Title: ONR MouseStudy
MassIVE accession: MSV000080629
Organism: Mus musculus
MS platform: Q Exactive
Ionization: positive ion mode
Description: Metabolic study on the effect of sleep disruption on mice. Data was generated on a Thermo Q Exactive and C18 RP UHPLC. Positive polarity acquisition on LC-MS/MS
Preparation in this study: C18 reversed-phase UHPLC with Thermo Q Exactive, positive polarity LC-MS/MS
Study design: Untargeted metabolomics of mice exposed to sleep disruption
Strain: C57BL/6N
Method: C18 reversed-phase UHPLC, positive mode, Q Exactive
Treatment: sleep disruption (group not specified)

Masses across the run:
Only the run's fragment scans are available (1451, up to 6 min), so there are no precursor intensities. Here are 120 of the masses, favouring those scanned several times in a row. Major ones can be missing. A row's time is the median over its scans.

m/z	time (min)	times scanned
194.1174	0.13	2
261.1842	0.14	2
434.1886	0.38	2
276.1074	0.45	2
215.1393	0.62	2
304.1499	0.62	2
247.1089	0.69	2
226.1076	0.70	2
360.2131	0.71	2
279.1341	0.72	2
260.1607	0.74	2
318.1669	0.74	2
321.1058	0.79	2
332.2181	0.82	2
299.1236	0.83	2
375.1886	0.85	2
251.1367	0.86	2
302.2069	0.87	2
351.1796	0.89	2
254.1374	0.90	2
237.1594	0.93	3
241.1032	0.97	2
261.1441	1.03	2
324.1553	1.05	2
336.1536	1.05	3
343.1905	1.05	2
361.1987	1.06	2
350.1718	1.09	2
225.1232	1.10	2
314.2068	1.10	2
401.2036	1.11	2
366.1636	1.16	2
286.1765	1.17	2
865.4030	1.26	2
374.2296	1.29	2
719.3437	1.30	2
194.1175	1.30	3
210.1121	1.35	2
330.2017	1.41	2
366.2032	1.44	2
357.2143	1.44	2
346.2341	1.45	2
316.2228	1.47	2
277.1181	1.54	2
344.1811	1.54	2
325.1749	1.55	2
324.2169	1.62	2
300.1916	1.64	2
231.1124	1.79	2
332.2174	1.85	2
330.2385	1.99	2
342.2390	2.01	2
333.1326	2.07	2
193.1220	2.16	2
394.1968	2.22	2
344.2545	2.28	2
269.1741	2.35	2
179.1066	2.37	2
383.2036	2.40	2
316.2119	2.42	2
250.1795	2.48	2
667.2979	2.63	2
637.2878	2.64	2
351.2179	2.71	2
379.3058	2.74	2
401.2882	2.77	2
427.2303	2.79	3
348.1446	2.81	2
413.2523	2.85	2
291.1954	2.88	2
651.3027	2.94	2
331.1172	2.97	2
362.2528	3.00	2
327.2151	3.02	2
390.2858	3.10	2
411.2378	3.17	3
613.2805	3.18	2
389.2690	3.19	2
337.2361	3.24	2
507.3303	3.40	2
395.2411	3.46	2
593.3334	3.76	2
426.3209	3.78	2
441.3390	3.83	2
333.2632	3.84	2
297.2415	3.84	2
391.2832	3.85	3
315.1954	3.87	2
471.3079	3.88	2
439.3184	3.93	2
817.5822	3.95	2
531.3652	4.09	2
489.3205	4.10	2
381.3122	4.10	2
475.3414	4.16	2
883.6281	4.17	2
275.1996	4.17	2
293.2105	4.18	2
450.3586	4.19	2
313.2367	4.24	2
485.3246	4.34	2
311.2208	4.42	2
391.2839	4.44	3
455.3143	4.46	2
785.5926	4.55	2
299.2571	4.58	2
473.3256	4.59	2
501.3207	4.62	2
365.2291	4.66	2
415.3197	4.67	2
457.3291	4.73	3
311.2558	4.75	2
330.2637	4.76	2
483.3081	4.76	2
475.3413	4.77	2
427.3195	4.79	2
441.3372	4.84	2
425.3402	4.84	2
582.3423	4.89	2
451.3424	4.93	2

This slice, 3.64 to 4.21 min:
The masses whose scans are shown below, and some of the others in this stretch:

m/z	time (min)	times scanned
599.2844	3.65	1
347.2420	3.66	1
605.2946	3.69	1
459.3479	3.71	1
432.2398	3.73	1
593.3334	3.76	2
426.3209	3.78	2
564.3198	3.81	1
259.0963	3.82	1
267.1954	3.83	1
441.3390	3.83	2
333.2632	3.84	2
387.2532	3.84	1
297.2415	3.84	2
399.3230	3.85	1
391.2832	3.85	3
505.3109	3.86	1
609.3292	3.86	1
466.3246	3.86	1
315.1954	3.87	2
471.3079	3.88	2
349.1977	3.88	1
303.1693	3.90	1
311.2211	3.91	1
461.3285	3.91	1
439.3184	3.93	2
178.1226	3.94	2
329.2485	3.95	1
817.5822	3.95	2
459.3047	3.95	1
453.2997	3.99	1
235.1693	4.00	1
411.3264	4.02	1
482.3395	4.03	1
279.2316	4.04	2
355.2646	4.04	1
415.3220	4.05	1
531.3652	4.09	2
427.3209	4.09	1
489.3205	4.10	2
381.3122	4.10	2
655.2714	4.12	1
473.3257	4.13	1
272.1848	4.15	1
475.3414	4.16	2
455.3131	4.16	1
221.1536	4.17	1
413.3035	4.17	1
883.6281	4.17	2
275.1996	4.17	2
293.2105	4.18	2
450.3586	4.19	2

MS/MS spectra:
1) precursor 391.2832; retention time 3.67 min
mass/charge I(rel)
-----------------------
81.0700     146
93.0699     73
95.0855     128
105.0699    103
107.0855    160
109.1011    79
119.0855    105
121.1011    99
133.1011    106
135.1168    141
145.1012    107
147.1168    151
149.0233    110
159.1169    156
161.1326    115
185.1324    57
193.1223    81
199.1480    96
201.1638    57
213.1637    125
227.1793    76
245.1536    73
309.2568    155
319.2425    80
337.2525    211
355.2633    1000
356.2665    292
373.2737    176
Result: [M+H]+ of C24H38O4; probably 12-Ketolithocholic acid, CC(CCC(=O)O)C1CCC2C3CCC4CC(O)CCC4(C)C3CC(=O)C12C or a near isomer.
Ranked candidates for C24H38O4 [M+H]+: 12-Ketolithocholic acid, CC(CCC(=O)O)C1CCC2C3CCC4CC(O)CCC4(C)C3CC(=O)C12C: 28%; CC(CCC(=O)O)C1CCC2C3CCC4CCCCC4(C)C3C(=O)C(O)C12C: 7%; 3beta-Hydroxy-11-oxo-5beta-cholan-24-oic Acid, CC(CCC(=O)O)C1CCC2C3CCC4CC(O)CCC4(C)C3C(=O)CC12C: 4%; 3a,7k-chenodeoxy-cholic-acid, CC(CCC(=O)O)C1CCC2C3C(=O)CC4CC(O)CCC4(C)C3CCC12C: 4%; 7beta-Hydroxy-12-oxo-5beta-cholan-24-oic Acid, CC(CCC(=O)O)C1CCC2C3C(O)CC4CCCCC4(C)C3CC(=O)C12C: 4%; other: 53%
Fragment ions: 81.0700: C6H9+; 93.0699: C7H9+; 95.0855: C7H11+; 105.0699: C8H9+; 107.0855: C8H11+; 109.1011: C8H13+; 119.0855: C9H11+; 135.1168: C10H15+; 145.1012: C11H13+; 147.1168: C11H15+; 149.0233: C8H5O3+; 159.1169: C12H15+; 161.1326: C12H17+; 185.1324: C14H17+; 193.1223: C12H17O2+; 199.1480: C15H19+; 201.1638: C15H21+; 213.1637: C16H21+; 227.1793: C17H23+; 245.1536: C16H21O2+; 309.2568: C23H33+; 319.2425: C24H31+; 337.2525: C24H33O+; 355.2633: C24H35O2+; 373.2737: C24H37O3+

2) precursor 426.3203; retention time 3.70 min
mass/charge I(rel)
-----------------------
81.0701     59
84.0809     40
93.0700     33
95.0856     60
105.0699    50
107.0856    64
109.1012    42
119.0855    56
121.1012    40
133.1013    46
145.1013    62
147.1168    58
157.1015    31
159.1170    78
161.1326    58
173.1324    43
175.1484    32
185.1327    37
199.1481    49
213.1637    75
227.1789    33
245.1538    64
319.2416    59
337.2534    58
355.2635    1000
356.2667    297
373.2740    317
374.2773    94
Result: Level 2: cholic acid | C24H40O5 | [M+NH4]+ | CC(CCC(=O)O)C1CCC2C3C(O)CC4CC(O)CCC4(C)C3CC(O)C12C. Belongs to Lipids and lipid-like molecules > Steroids and steroid derivatives.
Fragment ions: 81.0701: C6H9+; 93.0700: C7H9+; 95.0856: C7H11+; 105.0699: C8H9+; 107.0856: C8H11+; 119.0855: C9H11+; 145.1013: C11H13+; 147.1168: C11H15+; 157.1015: C12H13+; 159.1170: C12H15+; 161.1326: C12H17+; 173.1324: C13H17+; 185.1327: C14H17+; 199.1481: C15H19+; 213.1637: C16H21+; 227.1789: C17H23+; 337.2534: C24H33O+; 355.2635: C24H35O2+; 373.2740: C24H37O3+

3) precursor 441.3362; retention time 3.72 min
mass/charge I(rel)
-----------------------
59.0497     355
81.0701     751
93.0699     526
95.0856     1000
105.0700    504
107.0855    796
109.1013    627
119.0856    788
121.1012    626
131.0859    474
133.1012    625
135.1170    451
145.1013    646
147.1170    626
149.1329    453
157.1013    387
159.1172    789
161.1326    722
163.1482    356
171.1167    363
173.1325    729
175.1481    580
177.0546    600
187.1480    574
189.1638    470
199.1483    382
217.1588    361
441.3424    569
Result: Candidate ion formulas, none certain: C29H45O3+, score 0.80. Under C29H45O3+: assigned ions: 217.1588 C15H21O+, 199.1483 C15H19+, 189.1638 C14H21+, 187.1480 C14H19+, 177.0546 C10H9O3+, 175.1481 C13H19+, 173.1325 C13H17+, 171.1167 C13H15+, 163.1482 C12H19+, 161.1326 C12H17+, 159.1172 C12H15+, 157.1013 C12H13+, 149.1329 C11H17+, 147.1170 C11H15+, 145.1013 C11H13+, 135.1170 C10H15+, 131.0859 C10H11+, 119.0856 C9H11+, 109.1013 C8H13+, 107.0855 C8H11+, 105.0700 C8H9+, 95.0856 C7H11+, 93.0699 C7H9+, 81.0701 C6H9+, 59.0497 C3H7O+.

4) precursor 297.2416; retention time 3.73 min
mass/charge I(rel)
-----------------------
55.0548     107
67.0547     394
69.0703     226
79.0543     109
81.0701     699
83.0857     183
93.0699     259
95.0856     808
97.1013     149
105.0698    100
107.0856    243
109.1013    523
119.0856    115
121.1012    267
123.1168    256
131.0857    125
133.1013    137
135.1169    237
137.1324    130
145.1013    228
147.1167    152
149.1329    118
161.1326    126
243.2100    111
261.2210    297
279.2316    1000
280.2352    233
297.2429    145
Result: A weak lead: FA 18:1;O2, C18H34O4, [M+H-H2O]+.
Fragment ions: 55.0548: C4H7+; 67.0547: C5H7+; 69.0703: C5H9+; 79.0543: C6H7+; 81.0701: C6H9+; 83.0857: C6H11+; 93.0699: C7H9+; 95.0856: C7H11+; 97.1013: C7H13+; 105.0698: C8H9+; 107.0856: C8H11+; 109.1013: C8H13+; 119.0856: C9H11+; 123.1168: C9H15+; 131.0857: C10H11+; 135.1169: C10H15+; 137.1324: C10H17+; 145.1013: C11H13+; 147.1167: C11H15+; 149.1329: C11H17+; 161.1326: C12H17+; 243.2100: C18H27+; 261.2210: C18H29O+; 279.2316: C18H31O2+; 297.2429: C18H33O3+ precursor

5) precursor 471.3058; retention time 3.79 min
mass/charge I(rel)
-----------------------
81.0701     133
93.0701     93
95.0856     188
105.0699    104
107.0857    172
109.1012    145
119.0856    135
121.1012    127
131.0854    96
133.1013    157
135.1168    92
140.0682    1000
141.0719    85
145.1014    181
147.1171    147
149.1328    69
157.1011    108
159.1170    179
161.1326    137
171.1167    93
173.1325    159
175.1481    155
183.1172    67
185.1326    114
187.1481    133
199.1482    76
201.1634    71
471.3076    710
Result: Fragments with one fitting formula: 173.1325 C13H17+, 171.1167 C13H15+, 161.1326 C12H17+, 159.1170 C12H15+, 157.1011 C12H13+, 149.1328 C11H17+, 147.1171 C11H15+, 145.1014 C11H13+, 135.1168 C10H15+, 131.0854 C10H11+, 119.0856 C9H11+, 109.1012 C8H13+, 107.0857 C8H11+, 105.0699 C8H9+, 95.0856 C7H11+, 93.0701 C7H9+, 81.0701 C6H9+.

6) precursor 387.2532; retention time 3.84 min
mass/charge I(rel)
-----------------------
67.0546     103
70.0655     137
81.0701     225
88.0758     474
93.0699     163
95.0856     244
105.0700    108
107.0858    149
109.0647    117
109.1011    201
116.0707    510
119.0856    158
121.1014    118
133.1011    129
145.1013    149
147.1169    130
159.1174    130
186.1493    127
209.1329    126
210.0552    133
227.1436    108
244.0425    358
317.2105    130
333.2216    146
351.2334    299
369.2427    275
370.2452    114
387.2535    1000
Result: Precursor loses H2O to 369.2427, 2 H2O to 351.2334, 3 H2O to 333.2216. Fragments with one fitting formula: 159.1174 C12H15+, 147.1169 C11H15+, 145.1013 C11H13+, 119.0856 C9H11+, 116.0707 C5H10NO2+, 109.1011 C8H13+, 107.0858 C8H11+, 105.0700 C8H9+, 95.0856 C7H11+, 93.0699 C7H9+, 88.0758 C4H10NO+, 81.0701 C6H9+, 70.0655 C4H8N+, 67.0546 C5H7+.

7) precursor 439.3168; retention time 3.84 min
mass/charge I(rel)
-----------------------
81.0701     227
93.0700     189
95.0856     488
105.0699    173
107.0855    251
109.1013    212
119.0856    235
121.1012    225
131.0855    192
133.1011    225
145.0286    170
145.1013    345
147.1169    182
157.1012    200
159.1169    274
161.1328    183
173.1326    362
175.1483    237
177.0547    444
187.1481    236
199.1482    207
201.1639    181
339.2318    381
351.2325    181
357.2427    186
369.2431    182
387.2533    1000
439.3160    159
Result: Tentative composition C29H43O3+.
Fragment ions: 81.0701: C6H9+; 93.0700: C7H9+; 95.0856: C7H11+; 105.0699: C8H9+; 107.0855: C8H11+; 109.1013: C8H13+; 119.0856: C9H11+; 131.0855: C10H11+; 145.0286: C9H5O2+; 145.1013: C11H13+; 147.1169: C11H15+; 157.1012: C12H13+; 159.1169: C12H15+; 161.1328: C12H17+; 173.1326: C13H17+; 175.1483: C13H19+; 177.0547: C10H9O3+; 187.1481: C14H19+; 199.1482: C15H19+; 201.1639: C15H21+; 339.2318: C23H31O2+; 351.2325: C24H31O2+; 357.2427: C23H33O3+; 369.2431: C24H33O3+; 439.3160: C29H43O3+ precursor

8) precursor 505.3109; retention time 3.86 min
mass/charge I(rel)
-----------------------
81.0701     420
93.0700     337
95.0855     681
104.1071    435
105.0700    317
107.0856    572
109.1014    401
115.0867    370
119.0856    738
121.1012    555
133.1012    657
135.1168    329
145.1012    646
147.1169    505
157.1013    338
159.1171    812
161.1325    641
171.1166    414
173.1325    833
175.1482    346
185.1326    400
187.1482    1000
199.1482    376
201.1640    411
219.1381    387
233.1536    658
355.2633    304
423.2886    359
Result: C29H45O7+; most likely C29H44O7 as [M+H]+. No structure assigned.
Fragment ions: 81.0701: C6H9+; 93.0700: C7H9+; 95.0855: C7H11+; 105.0700: C8H9+; 107.0856: C8H11+; 109.1014: C8H13+; 119.0856: C9H11+; 135.1168: C10H15+; 145.1012: C11H13+; 147.1169: C11H15+; 157.1013: C12H13+; 159.1171: C12H15+; 161.1325: C12H17+; 171.1166: C13H15+; 173.1325: C13H17+; 175.1482: C13H19+; 185.1326: C14H17+; 187.1482: C14H19+; 199.1482: C15H19+; 201.1640: C15H21+; 219.1381: C14H19O2+; 233.1536: C15H21O2+; 355.2633: C24H35O2+; 423.2886: C28H39O3+

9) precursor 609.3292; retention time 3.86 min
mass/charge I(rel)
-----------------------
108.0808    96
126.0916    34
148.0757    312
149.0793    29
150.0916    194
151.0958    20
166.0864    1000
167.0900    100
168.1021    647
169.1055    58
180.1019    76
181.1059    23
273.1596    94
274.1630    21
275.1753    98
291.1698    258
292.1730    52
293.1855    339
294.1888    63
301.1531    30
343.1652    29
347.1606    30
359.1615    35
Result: C33H45N4O7+; most likely C33H44N4O7 as [M+H]+. No structure assigned. Class: Tetrapyrroles and derivatives.
Ranked candidates for C33H44N4O7 [M+H]+: CCC1=C(C)C(Cc2[nH]c(Cc3[nH]c(CC4NC(=O)C(C)=C4CCO)c(C)c3CCC(=O)O)c(CCC(=O)O)c2C)NC1=O: 10%; other: 90%
Fragment ions: 108.0808: C7H10N+; 148.0757: C9H10NO+; 150.0916: C9H12NO+; 166.0864: C9H12NO2+; 168.1021: C9H14NO2+; 180.1019: C10H14NO2+; 273.1596: C16H21N2O2+; 275.1753: C16H23N2O2+; 291.1698: C16H23N2O3+; 293.1855: C16H25N2O3+

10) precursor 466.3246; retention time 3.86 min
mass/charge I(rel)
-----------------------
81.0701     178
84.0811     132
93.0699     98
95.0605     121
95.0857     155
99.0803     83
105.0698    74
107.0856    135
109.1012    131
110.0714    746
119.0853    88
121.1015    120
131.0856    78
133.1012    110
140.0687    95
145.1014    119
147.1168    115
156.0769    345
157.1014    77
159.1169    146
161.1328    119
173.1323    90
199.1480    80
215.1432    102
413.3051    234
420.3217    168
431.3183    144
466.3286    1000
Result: Tentative composition C25H44N3O5+.
Ranked candidates for C25H43N3O5 [M+H]+: O=C(O)CCCCCCCCCCCCCCCCCC(=O)NC(Cc1cnc[nH]1)C(=O)O (in silico): 10%; other: 90%
Fragment ions: 81.0701: C6H9+; 84.0811: C5H10N+; 93.0699: C7H9+; 95.0605: C5H7N2+; 95.0857: C7H11+; 99.0803: C6H11O+; 105.0698: C8H9+; 107.0856: C8H11+; 109.1012: C8H13+; 110.0714: C5H8N3+; 119.0853: C9H11+; 131.0856: C10H11+; 145.1014: C11H13+; 147.1168: C11H15+; 156.0769: C6H10N3O2+; 157.1014: C12H13+; 159.1169: C12H15+; 161.1328: C12H17+; 173.1323: C13H17+; 199.1480: C15H19+; 215.1432: C15H19O+; 413.3051: C25H39N3O2+•; 420.3217: C24H42N3O3+; 466.3286: C25H44N3O5+ precursor

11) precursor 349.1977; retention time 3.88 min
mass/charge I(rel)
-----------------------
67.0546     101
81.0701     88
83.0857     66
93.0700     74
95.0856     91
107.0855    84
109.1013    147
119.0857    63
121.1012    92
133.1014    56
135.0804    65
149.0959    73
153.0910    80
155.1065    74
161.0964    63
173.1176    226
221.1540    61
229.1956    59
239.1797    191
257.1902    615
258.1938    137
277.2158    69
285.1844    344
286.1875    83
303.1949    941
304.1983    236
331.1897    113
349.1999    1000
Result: C20H29O5+; most likely C20H28O5 as [M+H]+. No structure assigned.
Fragment ions: 67.0546: C5H7+; 81.0701: C6H9+; 83.0857: C6H11+; 93.0700: C7H9+; 95.0856: C7H11+; 107.0855: C8H11+; 109.1013: C8H13+; 119.0857: C9H11+; 135.0804: C9H11O+; 149.0959: C10H13O+; 153.0910: C9H13O2+; 155.1065: C9H15O2+; 161.0964: C11H13O+; 173.1176: C9H17O3+; 221.1540: C14H21O2+; 229.1956: C17H25+; 239.1797: C18H23+; 257.1902: C18H25O+; 277.2158: C18H29O2+; 285.1844: C19H25O2+; 303.1949: C19H27O3+; 331.1897: C20H27O4+; 349.1999: C20H29O5+ precursor

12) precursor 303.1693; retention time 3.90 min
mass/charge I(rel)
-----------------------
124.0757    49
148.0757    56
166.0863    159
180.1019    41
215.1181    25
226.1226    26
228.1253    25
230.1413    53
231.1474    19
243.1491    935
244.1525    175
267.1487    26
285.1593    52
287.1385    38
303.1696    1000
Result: [M+H]+ of C17H22N2O3; a weak lead is CCC1=C(C)C(=O)NC1=Cc1[nH]c(C)c(CCC(=O)O)c1C or something close to it. Class: Tetrapyrroles and derivatives.
Ranked candidates for C17H22N2O3 [M+H]+: CCC1=C(C)C(=O)NC1=Cc1[nH]c(C)c(CCC(=O)O)c1C: 29%; CCC1=C(CC)C(=Cc2[nH]cc(CCC(=O)O)c2C)NC1=O: 5%; CCC1=C(C)C(=O)NC1=Cc1cc(C)c(CCCC(=O)O)[nH]1: 4%; other: 62%
Fragment ions: 124.0757: C7H10NO+; 148.0757: C9H10NO+; 166.0863: C9H12NO2+; 180.1019: C10H14NO2+; 243.1491: C15H19N2O+; 285.1593: C17H21N2O2+; 287.1385: C16H19N2O3+; 303.1696: C17H23N2O3+ precursor

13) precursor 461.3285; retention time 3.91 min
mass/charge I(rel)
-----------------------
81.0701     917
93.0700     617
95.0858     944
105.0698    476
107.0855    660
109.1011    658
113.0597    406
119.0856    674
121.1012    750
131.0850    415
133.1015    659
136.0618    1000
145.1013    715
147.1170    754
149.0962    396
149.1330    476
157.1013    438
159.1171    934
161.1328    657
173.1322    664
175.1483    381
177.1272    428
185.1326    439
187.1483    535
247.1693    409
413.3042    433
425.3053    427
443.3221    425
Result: Tentative composition C28H45O5+. This scan alone may not settle the call.
Fragment ions: 81.0701: C6H9+; 93.0700: C7H9+; 95.0858: C7H11+; 105.0698: C8H9+; 107.0855: C8H11+; 109.1011: C8H13+; 113.0597: C6H9O2+; 119.0856: C9H11+; 131.0850: C10H11+; 145.1013: C11H13+; 147.1170: C11H15+; 149.0962: C10H13O+; 149.1330: C11H17+; 157.1013: C12H13+; 159.1171: C12H15+; 161.1328: C12H17+; 173.1322: C13H17+; 175.1483: C13H19+; 177.1272: C12H17O+; 185.1326: C14H17+; 187.1483: C14H19+; 247.1693: C16H23O2+; 413.3042: C27H41O3+; 425.3053: C28H41O3+

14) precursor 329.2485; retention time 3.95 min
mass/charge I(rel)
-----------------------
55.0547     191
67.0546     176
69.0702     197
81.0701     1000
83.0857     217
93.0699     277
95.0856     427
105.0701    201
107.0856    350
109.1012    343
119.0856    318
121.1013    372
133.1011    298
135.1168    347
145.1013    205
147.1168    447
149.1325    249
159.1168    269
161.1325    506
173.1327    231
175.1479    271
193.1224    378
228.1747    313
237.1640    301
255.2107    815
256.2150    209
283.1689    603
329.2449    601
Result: Fragments with one fitting formula: 173.1327 C13H17+, 161.1325 C12H17+, 159.1168 C12H15+, 149.1325 C11H17+, 147.1168 C11H15+, 145.1013 C11H13+, 135.1168 C10H15+, 119.0856 C9H11+, 109.1012 C8H13+, 107.0856 C8H11+, 105.0701 C8H9+, 95.0856 C7H11+, 93.0699 C7H9+, 83.0857 C6H11+, 81.0701 C6H9+, 69.0702 C5H9+, 67.0546 C5H7+, 55.0547 C4H7+.

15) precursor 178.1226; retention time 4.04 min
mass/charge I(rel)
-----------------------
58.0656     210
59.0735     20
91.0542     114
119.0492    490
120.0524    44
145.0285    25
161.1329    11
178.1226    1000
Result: The ion is C11H16NO+. Class: Benzene and substituted derivatives.
Ranked candidates for C11H16NO [M]+: (3-formylphenyl)methyl-trimethylazanium, C[N+](C)(C)Cc1cccc(C=O)c1: 34%; (2-formylphenyl)methyl-trimethylazanium, C[N+](C)(C)Cc1ccccc1C=O: 27%; trimethyl(phenacyl)azanium, C[N+](C)(C)CC(=O)c1ccccc1: 16%; (4-formylphenyl)methyl-trimethylazanium, C[N+](C)(C)Cc1ccc(C=O)cc1: 4%; other: 19%
Fragment ions: 58.0656: C3H8N+; 91.0542: C7H7+; 119.0492: C8H7O+; 178.1226: C11H16NO+ precursor

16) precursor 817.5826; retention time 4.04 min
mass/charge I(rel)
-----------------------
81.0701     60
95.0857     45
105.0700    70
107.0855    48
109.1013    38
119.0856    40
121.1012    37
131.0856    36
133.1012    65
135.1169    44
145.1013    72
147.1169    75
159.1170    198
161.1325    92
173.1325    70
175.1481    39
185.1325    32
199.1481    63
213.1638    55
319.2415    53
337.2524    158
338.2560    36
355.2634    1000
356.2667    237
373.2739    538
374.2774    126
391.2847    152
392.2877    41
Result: The ion is C48H81O10+.
Fragment ions: 81.0701: C6H9+; 95.0857: C7H11+; 105.0700: C8H9+; 107.0855: C8H11+; 135.1169: C10H15+; 145.1013: C11H13+; 147.1169: C11H15+; 159.1170: C12H15+; 161.1325: C12H17+; 173.1325: C13H17+; 199.1481: C15H19+; 213.1638: C16H21+; 319.2415: C24H31+; 337.2524: C24H33O+; 355.2634: C24H35O2+; 373.2739: C24H37O3+; 391.2847: C24H39O4+

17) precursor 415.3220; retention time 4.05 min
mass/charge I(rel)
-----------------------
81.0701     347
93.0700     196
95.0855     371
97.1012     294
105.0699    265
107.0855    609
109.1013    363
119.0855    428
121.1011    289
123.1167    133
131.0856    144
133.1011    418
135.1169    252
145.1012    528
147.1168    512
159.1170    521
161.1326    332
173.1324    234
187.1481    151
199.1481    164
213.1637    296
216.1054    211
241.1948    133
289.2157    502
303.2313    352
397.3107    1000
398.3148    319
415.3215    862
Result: The ion is C27H43O3+. Class: Steroids and steroid derivatives.
Fragment ions: 81.0701: C6H9+; 93.0700: C7H9+; 95.0855: C7H11+; 97.1012: C7H13+; 105.0699: C8H9+; 107.0855: C8H11+; 109.1013: C8H13+; 119.0855: C9H11+; 123.1167: C9H15+; 131.0856: C10H11+; 135.1169: C10H15+; 145.1012: C11H13+; 147.1168: C11H15+; 159.1170: C12H15+; 161.1326: C12H17+; 173.1324: C13H17+; 187.1481: C14H19+; 199.1481: C15H19+; 213.1637: C16H21+; 241.1948: C18H25+; 289.2157: C19H29O2+; 303.2313: C20H31O2+; 397.3107: C27H41O2+; 415.3215: C27H43O3+ precursor

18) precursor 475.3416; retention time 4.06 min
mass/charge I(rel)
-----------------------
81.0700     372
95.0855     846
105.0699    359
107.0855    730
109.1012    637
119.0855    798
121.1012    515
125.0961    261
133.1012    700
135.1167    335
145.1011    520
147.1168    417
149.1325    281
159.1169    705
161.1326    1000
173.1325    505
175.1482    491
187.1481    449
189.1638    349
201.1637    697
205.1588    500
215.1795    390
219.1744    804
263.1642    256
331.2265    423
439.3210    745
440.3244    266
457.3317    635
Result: The ion is C29H47O5+.
Fragment ions: 81.0700: C6H9+; 95.0855: C7H11+; 105.0699: C8H9+; 107.0855: C8H11+; 109.1012: C8H13+; 119.0855: C9H11+; 125.0961: C8H13O+; 135.1167: C10H15+; 145.1011: C11H13+; 147.1168: C11H15+; 149.1325: C11H17+; 159.1169: C12H15+; 161.1326: C12H17+; 173.1325: C13H17+; 175.1482: C13H19+; 187.1481: C14H19+; 189.1638: C14H21+; 201.1637: C15H21+; 205.1588: C14H21O+; 215.1795: C16H23+; 219.1744: C15H23O+; 263.1642: C16H23O3+; 331.2265: C21H31O3+; 439.3210: C29H43O3+; 457.3317: C29H45O4+

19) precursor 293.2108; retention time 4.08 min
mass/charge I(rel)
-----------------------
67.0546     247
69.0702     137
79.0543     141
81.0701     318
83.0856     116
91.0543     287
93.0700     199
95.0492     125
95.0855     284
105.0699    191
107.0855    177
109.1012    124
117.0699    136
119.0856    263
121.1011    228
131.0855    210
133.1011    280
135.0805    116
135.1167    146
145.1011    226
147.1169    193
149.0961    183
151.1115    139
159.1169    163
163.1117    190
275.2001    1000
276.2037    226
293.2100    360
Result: The ion is C18H29O3+. Class: Fatty Acyls.
Fragment ions: 67.0546: C5H7+; 69.0702: C5H9+; 79.0543: C6H7+; 81.0701: C6H9+; 83.0856: C6H11+; 91.0543: C7H7+; 93.0700: C7H9+; 95.0492: C6H7O+; 95.0855: C7H11+; 105.0699: C8H9+; 107.0855: C8H11+; 109.1012: C8H13+; 117.0699: C9H9+; 119.0856: C9H11+; 131.0855: C10H11+; 135.0805: C9H11O+; 135.1167: C10H15+; 145.1011: C11H13+; 147.1169: C11H15+; 149.0961: C10H13O+; 151.1115: C10H15O+; 159.1169: C12H15+; 163.1117: C11H15O+; 275.2001: C18H27O2+; 293.2100: C18H29O3+ precursor

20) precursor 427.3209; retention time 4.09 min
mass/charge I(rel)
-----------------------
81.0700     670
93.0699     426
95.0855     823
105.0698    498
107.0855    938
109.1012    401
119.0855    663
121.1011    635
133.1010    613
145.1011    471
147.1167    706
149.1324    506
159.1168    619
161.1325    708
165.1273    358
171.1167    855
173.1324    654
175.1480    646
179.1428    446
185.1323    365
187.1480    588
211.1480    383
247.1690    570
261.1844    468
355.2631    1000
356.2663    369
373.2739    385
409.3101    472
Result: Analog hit: 9-acetyl-17-hydroxy-10,14-dimethyl-20-oxahexacyclo[11.9.0.0<2,10>.0<4,9>.0<14, 19>.0<19,21>]docosane | CC(=O)C12CCCCC1CC1C3CC4OC45CC(O)CCC5(C)C3CCC12C | [M+H-H2O]+ | delta +58.0419 | +C3H6O. That gives C28H43O3+. The link is tentative.
Fragment ions: 81.0700: C6H9+; 93.0699: C7H9+; 95.0855: C7H11+; 105.0698: C8H9+; 107.0855: C8H11+; 109.1012: C8H13+; 119.0855: C9H11+; 145.1011: C11H13+; 147.1167: C11H15+; 149.1324: C11H17+; 159.1168: C12H15+; 161.1325: C12H17+; 165.1273: C11H17O+; 171.1167: C13H15+; 173.1324: C13H17+; 175.1480: C13H19+; 179.1428: C12H19O+; 185.1323: C14H17+; 187.1480: C14H19+; 211.1480: C16H19+; 247.1690: C16H23O2+; 261.1844: C17H25O2+; 409.3101: C28H41O2+

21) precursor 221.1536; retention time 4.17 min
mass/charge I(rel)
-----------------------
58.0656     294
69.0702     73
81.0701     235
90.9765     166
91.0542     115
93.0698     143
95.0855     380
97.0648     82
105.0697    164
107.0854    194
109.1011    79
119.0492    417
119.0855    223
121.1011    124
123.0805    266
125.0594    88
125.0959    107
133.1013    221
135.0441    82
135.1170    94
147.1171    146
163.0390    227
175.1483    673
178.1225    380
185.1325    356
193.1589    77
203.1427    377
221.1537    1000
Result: The ion is C14H21O2+.
Fragment ions: 69.0702: C5H9+; 81.0701: C6H9+; 91.0542: C7H7+; 93.0698: C7H9+; 95.0855: C7H11+; 97.0648: C6H9O+; 105.0697: C8H9+; 107.0854: C8H11+; 109.1011: C8H13+; 119.0492: C8H7O+; 119.0855: C9H11+; 123.0805: C8H11O+; 125.0594: C7H9O2+; 125.0959: C8H13O+; 135.0441: C8H7O2+; 135.1170: C10H15+; 147.1171: C11H15+; 175.1483: C13H19+; 185.1325: C14H17+; 193.1589: C13H21O+; 203.1427: C14H19O+; 221.1537: C14H21O2+ precursor

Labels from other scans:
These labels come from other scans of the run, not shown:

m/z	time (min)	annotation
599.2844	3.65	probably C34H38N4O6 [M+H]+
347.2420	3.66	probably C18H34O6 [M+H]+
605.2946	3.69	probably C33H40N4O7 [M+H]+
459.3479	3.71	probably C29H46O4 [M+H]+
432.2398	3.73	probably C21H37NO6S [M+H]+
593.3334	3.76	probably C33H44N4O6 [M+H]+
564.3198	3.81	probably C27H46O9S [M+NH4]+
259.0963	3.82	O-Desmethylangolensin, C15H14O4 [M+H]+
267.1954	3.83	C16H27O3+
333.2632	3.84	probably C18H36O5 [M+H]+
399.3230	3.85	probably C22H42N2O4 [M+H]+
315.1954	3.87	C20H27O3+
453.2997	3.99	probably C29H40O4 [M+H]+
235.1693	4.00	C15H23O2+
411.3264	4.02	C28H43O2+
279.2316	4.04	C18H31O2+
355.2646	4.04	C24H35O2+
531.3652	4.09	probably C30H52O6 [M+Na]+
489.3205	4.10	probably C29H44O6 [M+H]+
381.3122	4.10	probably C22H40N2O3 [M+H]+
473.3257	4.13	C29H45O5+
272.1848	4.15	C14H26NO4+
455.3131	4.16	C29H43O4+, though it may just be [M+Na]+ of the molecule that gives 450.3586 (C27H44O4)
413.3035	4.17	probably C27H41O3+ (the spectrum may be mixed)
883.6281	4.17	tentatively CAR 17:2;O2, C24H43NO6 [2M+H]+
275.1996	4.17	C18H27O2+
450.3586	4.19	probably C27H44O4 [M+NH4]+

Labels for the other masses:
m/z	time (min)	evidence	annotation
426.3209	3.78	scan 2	putatively cholic acid, C24H40O5 [M+NH4]+
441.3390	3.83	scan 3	unlabelled
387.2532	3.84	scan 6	unlabelled
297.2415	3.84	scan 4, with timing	tentatively FA 18:1;O2, C18H34O4 [M+H-H2O]+, though it may just be [M+H-2H2O]+ of the molecule that gives 333.2632 (C18H36O5)
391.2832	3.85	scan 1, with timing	likely 12-Ketolithocholic acid or an isomer, C24H38O4 [M+H]+, though it may just be [M+H-H2O]+ of the molecule that gives 426.3209 (putatively cholic acid)
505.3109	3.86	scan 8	probably C29H44O7 [M+H]+
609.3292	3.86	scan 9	probably C33H44N4O7 [M+H]+
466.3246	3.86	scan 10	tentatively C25H44N3O5+
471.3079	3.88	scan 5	unlabelled
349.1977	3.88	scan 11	probably C20H28O5 [M+H]+
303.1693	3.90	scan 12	tentatively CCC1=C(C)C(=O)NC1=Cc1[nH]c(C)c(CCC(=O)O)c1C or an isomer, C17H22N2O3 [M+H]+
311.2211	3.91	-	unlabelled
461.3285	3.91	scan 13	tentatively C28H45O5+
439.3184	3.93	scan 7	tentatively C29H43O3+
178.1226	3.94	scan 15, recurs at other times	C11H16NO+ (perhaps background, or a peak's tail)
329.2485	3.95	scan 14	unlabelled
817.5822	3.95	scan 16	C48H81O10+
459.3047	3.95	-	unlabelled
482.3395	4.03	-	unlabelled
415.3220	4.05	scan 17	C27H43O3+
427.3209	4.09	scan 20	C28H43O3+
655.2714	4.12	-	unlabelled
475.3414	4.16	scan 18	C29H47O5+
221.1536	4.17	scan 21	C14H21O2+
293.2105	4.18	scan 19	C18H29O3+